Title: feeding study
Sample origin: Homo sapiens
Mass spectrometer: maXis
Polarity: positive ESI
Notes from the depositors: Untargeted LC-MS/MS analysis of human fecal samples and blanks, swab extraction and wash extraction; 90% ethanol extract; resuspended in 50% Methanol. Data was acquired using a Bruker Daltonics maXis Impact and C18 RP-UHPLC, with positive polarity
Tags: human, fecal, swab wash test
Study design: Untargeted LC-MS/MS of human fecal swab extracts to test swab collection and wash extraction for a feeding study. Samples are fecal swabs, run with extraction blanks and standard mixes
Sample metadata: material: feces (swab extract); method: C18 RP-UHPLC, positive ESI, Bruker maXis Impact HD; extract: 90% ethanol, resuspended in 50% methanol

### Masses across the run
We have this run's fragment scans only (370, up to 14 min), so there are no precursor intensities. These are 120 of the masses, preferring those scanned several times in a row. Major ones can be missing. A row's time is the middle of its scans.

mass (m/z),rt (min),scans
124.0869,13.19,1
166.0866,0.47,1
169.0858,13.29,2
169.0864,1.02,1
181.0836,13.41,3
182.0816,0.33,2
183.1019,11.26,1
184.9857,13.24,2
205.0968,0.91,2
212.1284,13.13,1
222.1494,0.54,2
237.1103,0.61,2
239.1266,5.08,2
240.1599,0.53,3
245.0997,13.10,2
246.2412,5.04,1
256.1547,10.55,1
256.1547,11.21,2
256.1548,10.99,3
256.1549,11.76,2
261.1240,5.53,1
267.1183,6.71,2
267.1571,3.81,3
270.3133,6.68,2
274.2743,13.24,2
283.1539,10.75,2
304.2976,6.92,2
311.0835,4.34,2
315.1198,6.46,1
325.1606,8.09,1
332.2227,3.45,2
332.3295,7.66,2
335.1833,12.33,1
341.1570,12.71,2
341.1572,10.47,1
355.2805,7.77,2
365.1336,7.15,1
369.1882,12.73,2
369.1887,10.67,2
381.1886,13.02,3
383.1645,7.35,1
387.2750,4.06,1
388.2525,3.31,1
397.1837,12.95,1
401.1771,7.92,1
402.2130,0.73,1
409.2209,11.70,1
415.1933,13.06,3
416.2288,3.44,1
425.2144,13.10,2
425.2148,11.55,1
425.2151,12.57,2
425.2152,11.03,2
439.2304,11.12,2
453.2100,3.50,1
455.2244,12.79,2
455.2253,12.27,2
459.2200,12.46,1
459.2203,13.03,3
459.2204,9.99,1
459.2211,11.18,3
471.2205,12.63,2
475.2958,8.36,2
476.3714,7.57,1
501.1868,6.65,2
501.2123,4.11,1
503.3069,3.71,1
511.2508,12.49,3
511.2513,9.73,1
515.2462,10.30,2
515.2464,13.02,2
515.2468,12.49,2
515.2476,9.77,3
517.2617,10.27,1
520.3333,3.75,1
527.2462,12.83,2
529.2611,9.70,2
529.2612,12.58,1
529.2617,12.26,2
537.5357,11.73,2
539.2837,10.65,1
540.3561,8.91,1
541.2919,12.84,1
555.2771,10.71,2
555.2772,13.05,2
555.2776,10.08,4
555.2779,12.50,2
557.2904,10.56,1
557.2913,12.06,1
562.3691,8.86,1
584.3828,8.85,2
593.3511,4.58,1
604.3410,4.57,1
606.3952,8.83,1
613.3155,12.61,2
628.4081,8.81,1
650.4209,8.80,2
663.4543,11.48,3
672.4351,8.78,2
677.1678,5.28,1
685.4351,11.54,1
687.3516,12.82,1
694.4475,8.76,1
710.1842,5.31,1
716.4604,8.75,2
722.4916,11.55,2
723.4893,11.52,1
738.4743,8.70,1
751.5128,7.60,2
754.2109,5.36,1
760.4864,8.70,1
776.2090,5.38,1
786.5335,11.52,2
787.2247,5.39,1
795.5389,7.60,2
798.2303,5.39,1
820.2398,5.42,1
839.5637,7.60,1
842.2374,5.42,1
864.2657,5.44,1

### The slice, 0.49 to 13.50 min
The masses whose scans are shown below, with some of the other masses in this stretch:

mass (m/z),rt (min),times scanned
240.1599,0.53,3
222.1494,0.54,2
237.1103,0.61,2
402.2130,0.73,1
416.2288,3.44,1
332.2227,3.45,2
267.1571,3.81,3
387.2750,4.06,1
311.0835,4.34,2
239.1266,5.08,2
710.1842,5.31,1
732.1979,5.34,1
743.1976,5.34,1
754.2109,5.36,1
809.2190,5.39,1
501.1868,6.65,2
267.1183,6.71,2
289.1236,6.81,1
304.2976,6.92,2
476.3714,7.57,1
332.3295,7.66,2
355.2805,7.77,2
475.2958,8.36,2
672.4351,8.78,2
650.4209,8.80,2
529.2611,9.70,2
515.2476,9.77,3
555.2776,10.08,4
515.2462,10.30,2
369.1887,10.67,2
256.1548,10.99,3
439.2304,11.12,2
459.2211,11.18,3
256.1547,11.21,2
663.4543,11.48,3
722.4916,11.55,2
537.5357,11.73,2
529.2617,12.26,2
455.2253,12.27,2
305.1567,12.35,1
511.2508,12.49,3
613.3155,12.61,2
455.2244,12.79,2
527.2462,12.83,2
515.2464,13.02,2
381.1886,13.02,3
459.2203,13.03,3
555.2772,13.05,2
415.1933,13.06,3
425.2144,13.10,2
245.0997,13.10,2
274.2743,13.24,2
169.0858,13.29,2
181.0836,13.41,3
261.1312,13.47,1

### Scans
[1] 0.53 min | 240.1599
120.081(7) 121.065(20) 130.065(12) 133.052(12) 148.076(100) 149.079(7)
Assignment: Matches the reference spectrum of Salbutamol. Formula C13H21NO3, ion [M+H]+, structure CC(C)(C)NCC(O)c1ccc(O)c(CO)c1. Class: Benzenoids / Benzene and substituted derivatives.
Annotated peaks: 130.065 C9H8N+; 121.065 C8H9O+ loss of C5H13NO2; 120.081 C8H10N+ loss of C5H12O3

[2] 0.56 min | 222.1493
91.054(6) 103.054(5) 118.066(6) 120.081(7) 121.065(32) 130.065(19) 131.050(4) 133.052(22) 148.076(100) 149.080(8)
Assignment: Comes out with scan 1, and the two masses fit one molecule, C13H21NO3, as [M+H]+ there and [M+H-H2O]+ here. That would make the ion C13H20NO2+.
Annotated peaks: 148.076 C9H10NO+ loss of C4H10O; 121.065 C8H9O+ loss of C5H11NO; 120.081 C8H10N+ loss of C5H10O2; 118.066 C8H8N+ loss of C5H12O2; 103.054 C8H7+ loss of C5H13NO2; 91.054 C7H7+ loss of C6H13NO2

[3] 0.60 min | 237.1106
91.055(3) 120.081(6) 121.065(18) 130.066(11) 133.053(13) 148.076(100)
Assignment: Best ion formula, uncertain: C11H18NaO4+. This ion alone may not settle the call. Much of the strong signal is not assigned to this ion.

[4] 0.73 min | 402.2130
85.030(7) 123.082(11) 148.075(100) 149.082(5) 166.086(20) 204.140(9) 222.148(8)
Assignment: Likely formula C19H31NO8 ([M+H]+, ion C19H32NO8+). (p = 0.95). Likely class: Organooxygen compounds.
Annotated peaks: 222.148 C13H20NO2+ loss of C6H12O6; 204.140 C13H18NO+ loss of C6H14O7; 166.086 C9H12NO2+; 149.082 C6H13O4+; 148.075 C9H10NO+; 85.030 C4H5O2+
Chance of each structure for C19H31NO8 [M+H]+: 7% CC(C)(C)NCC(O)c1ccc(O)c(COC2OC(CO)C(O)C(O)C2O)c1 (in silico); 6% CC(C)(C)NCC(O)c1ccc(OC2OC(CO)C(O)C(O)C2O)c(CO)c1 (in silico); 87% other

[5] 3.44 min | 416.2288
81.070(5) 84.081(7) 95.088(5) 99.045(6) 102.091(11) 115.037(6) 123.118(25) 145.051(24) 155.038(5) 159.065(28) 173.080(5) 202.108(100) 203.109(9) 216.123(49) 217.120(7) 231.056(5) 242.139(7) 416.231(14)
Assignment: Likely formula C20H33NO8 ([M+H]+, ion C20H34NO8+). (p = 0.93).
Annotated peaks: 416.231 C20H34NO8+ precursor; 242.139 C12H20NO4+ loss of C8H14O4; 216.123 C10H18NO4+; 202.108 C9H16NO4+; 173.080 C8H13O4+; 159.065 C7H11O4+; 145.051 C6H9O4+; 123.118 C9H15+; 102.091 C5H12NO+; 99.045 C5H7O2+; 84.081 C5H10N+; 81.070 C6H9+
Chance of each structure for C20H33NO8 [M+H]+: 21% COC(=O)CCC(=O)OC1CC(C)(C)N(CCOC(=O)CCC(=O)O)C(C)(C)C1 (in silico); 79% other

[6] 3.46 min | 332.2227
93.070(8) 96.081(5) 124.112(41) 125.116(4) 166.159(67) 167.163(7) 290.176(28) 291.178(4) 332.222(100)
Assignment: Likely formula C20H30NO3 ([M]+, ion C20H30NO3+). (p = 0.99). Likely class: Tropane alkaloids.
Annotated peaks: 332.222 C20H30NO3+ precursor; 290.176 C17H24NO3+ loss of C3H6; 166.159 C11H20N+ loss of C9H10O3; 124.112 C8H14N+; 96.081 C6H10N+; 93.070 C7H9+

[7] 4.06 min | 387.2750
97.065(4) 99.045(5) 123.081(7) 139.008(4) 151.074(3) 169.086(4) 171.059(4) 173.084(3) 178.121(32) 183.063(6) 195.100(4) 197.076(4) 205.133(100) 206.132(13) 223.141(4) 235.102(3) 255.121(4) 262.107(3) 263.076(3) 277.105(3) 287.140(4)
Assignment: Ion formula C20H36N4NaO2+; adduct and structure open. (p = 0.98).
Annotated peaks: 223.141 C10H20N2NaO2+ loss of C10H16N2; 178.121 C9H17NNaO+; 99.045 C5H7O2+

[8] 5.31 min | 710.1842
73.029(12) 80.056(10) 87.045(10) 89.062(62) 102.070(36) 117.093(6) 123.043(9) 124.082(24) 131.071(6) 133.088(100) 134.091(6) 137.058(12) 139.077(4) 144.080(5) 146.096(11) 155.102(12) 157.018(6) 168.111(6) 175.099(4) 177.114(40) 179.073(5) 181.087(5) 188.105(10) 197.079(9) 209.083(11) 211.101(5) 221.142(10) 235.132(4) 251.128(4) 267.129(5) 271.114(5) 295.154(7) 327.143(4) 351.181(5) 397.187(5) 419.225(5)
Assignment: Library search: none. No confident formula. Small ions: 89.062 C4H9O2+, 87.045 C4H7O2+, 73.029 C3H5O2+. Commonly read as 89.062 (polyethylene glycol unit), though other structures fit.

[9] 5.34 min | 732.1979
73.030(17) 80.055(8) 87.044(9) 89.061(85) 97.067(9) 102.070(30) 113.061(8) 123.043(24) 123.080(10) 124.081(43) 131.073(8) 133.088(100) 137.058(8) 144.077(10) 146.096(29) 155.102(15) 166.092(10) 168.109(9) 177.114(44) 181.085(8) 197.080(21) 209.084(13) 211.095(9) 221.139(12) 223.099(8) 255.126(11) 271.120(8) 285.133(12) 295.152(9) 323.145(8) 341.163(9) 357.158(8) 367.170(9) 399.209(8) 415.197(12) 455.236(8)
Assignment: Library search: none. No confident formula. Small ions: 97.067 C6H9O+, 89.061 C4H9O2+, 87.044 C4H7O2+, 73.030 C3H5O2+. Commonly read as 89.061 (polyethylene glycol unit), though other structures fit.

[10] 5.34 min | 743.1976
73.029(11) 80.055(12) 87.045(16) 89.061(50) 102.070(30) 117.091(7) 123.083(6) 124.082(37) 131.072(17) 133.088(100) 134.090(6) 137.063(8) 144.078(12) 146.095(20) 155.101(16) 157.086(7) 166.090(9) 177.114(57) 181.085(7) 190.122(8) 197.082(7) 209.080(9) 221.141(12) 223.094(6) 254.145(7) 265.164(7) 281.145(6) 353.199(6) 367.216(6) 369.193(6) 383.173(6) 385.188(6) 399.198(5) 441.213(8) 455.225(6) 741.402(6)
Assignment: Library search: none. No confident formula. Small ions: 89.061 C4H9O2+, 87.045 C4H7O2+, 73.029 C3H5O2+. Commonly read as 89.061 (polyethylene glycol unit), though other structures fit.

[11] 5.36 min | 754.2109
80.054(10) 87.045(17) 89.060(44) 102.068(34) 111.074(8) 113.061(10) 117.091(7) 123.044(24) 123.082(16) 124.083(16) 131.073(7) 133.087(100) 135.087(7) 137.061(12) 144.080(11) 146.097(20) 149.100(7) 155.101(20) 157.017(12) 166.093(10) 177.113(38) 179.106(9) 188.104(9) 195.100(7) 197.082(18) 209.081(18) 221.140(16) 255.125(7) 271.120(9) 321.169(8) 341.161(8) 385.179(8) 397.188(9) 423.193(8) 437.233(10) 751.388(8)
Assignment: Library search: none. No confident formula. Small ions: 89.060 C4H9O2+, 87.045 C4H7O2+. Commonly read as 89.060 (polyethylene glycol unit), though other structures fit.

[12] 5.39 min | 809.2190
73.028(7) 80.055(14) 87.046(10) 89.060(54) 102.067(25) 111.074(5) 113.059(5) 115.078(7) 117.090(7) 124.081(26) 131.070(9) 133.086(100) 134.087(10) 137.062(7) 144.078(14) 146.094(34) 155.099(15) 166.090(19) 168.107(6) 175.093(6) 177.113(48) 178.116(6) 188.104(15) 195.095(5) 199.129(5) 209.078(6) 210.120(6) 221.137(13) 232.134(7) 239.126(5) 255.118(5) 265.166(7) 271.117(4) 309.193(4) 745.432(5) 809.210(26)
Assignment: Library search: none. No confident formula. Small ions: 89.060 C4H9O2+, 87.046 C4H7O2+, 73.028 C3H5O2+. Commonly read as 89.060 (polyethylene glycol unit), though other structures fit.

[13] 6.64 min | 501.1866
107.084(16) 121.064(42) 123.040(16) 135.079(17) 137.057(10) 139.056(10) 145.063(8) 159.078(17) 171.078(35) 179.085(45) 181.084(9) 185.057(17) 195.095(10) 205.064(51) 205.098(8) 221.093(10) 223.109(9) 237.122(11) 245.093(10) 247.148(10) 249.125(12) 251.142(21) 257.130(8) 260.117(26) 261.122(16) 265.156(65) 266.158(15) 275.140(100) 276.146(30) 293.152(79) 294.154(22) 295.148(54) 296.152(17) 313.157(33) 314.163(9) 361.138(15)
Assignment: [M+H]+ of C25H31F3O5S, probably Fluticasone propionate, CCC(=O)OC1(C(=O)SCF)C(C)CC2C3CC(F)C4=CC(=O)C=CC4(C)C3(F)C(O)CC21C. (p = 0.83).
Annotated peaks: 313.157 C23H21O+; 251.142 C18H19O+; 185.057 C10H8F3+; 135.079 C9H11O+; 121.064 C8H9O+; 107.084 C8H11+
Chance of each structure for C25H31F3O5S [M+H]+: 83% Fluticasone propionate, CCC(=O)OC1(C(=O)SCF)C(C)CC2C3CC(F)C4=CC(=O)C=CC4(C)C3(F)C(O)CC21C; 17% other

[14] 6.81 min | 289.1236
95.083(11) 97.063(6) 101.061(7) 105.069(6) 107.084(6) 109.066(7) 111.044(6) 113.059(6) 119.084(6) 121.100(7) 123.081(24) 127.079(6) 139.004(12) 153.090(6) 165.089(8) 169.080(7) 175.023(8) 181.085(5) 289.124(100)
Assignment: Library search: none. Candidate ion formulas, none certain: C11H22NaO7+, score 0.21.

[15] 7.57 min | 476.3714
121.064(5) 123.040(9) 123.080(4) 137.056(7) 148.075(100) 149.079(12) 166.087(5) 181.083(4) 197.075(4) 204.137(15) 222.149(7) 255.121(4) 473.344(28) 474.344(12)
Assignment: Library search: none. Candidate ion formulas, none certain: C24H50N3O6+, score 0.15.

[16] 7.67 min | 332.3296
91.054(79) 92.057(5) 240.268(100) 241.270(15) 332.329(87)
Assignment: [M]+ of C23H42N: Benzyl-dimethyl-tetradecylammonium, CCCCCCCCCCCCCC[N+](C)(C)Cc1ccccc1, or an isomer much like it. (p = 0.97). Likely class: Benzene and substituted derivatives.
Annotated peaks: 332.329 C23H42N+ precursor; 240.268 C16H34N+ loss of C7H8; 91.054 C7H7+

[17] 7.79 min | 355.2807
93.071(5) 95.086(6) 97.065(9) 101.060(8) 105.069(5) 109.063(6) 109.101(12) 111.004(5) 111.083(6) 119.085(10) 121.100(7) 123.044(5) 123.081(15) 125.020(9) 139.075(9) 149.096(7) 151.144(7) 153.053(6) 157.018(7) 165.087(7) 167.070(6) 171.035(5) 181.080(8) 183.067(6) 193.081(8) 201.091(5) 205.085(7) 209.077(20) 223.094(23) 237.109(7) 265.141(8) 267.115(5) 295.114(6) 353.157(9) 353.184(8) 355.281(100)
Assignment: Best ion formula, uncertain: C21H39O4+. The call may need more than this one scan.

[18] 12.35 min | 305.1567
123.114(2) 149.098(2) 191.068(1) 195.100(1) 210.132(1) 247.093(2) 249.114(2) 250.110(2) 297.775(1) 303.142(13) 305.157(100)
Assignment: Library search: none. Candidate ion formulas, none certain: C12H26NaO7+, score 0.09.

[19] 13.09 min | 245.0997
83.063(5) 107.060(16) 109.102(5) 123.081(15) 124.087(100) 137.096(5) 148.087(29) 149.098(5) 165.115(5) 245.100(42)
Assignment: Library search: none. Candidate ion formulas, none certain: C15H17OS+, score 0.70; C11H17O6+, score 0.14. Under C15H17OS+: peaks explained: 137.096 C9H13O+, 109.102 C8H13+.

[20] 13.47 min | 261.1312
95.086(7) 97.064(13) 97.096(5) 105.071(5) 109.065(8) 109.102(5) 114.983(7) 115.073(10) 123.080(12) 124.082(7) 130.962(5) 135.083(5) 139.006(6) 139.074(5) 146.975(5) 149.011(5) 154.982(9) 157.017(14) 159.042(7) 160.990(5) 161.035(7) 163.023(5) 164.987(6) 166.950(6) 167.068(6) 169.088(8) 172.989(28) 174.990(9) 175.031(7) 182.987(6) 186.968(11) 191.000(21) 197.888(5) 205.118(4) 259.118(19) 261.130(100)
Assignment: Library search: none. No confident formula. Precursor loses C6H10O4 to 115.073. Small ions: 109.102 C8H13+.

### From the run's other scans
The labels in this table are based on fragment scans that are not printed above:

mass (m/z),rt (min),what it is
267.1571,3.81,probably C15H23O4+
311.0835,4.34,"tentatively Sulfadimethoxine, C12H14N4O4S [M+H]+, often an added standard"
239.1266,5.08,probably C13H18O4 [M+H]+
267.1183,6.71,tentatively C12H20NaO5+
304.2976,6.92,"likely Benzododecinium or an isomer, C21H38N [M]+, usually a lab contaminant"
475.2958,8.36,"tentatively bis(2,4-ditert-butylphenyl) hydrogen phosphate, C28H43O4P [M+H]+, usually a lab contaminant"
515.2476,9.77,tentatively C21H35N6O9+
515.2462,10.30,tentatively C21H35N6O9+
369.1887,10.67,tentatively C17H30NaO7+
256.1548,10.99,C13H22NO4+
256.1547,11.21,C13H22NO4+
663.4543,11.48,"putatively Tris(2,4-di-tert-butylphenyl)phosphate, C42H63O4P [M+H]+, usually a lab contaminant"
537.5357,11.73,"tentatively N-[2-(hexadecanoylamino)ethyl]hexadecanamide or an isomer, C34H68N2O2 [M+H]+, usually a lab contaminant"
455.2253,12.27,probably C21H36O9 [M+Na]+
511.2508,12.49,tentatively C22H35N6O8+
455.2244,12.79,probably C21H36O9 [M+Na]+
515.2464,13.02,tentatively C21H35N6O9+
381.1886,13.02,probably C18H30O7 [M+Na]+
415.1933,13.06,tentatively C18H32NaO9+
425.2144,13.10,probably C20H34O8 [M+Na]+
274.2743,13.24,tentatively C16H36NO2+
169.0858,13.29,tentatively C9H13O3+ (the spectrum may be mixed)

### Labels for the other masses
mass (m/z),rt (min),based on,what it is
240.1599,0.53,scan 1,"putatively Salbutamol, C13H21NO3 [M+H]+"
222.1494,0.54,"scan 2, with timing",probably [M+H-H2O]+ of the molecule that gives 240.1599 (putatively Salbutamol)
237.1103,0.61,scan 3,tentatively C11H18NaO4+ (the spectrum may be mixed)
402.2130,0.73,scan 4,probably C19H31NO8 [M+H]+
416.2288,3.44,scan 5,probably C20H33NO8 [M+H]+
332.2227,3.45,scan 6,probably C20H30NO3 [M]+
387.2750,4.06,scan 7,C20H36N4NaO2+
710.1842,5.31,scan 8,unassigned
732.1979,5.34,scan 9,unassigned
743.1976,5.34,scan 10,unassigned
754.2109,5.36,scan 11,unassigned
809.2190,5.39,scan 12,unassigned
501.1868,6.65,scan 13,"likely Fluticasone propionate, C25H31F3O5S [M+H]+"
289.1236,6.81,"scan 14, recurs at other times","unassigned (perhaps background, or a peak's tail)"
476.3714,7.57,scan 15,unassigned
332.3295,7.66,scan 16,"Benzyl-dimethyl-tetradecylammonium or an isomer, C23H42N [M]+, usually a lab contaminant"
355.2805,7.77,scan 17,tentatively C21H39O4+
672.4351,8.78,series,"likely an ethoxylated polymer, one of a series 44.026 Da apart in neutral mass"
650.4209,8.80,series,"likely an ethoxylated polymer, one of a series 44.026 Da apart in neutral mass"
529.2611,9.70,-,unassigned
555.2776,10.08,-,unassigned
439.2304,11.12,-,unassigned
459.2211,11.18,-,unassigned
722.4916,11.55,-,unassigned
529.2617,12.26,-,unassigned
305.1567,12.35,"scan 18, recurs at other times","unassigned (perhaps background, or a peak's tail)"
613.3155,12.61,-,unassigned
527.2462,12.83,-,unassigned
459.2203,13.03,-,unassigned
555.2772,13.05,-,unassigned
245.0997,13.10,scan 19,unassigned
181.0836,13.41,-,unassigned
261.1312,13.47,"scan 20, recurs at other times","unassigned (perhaps background, or a peak's tail)"

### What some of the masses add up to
- At 0.53 min, 2 masses probably come from one molecule, putatively Salbutamol (C13H21NO3): 240.1599 [M+H]+ and 222.1494 [M+H-H2O]+.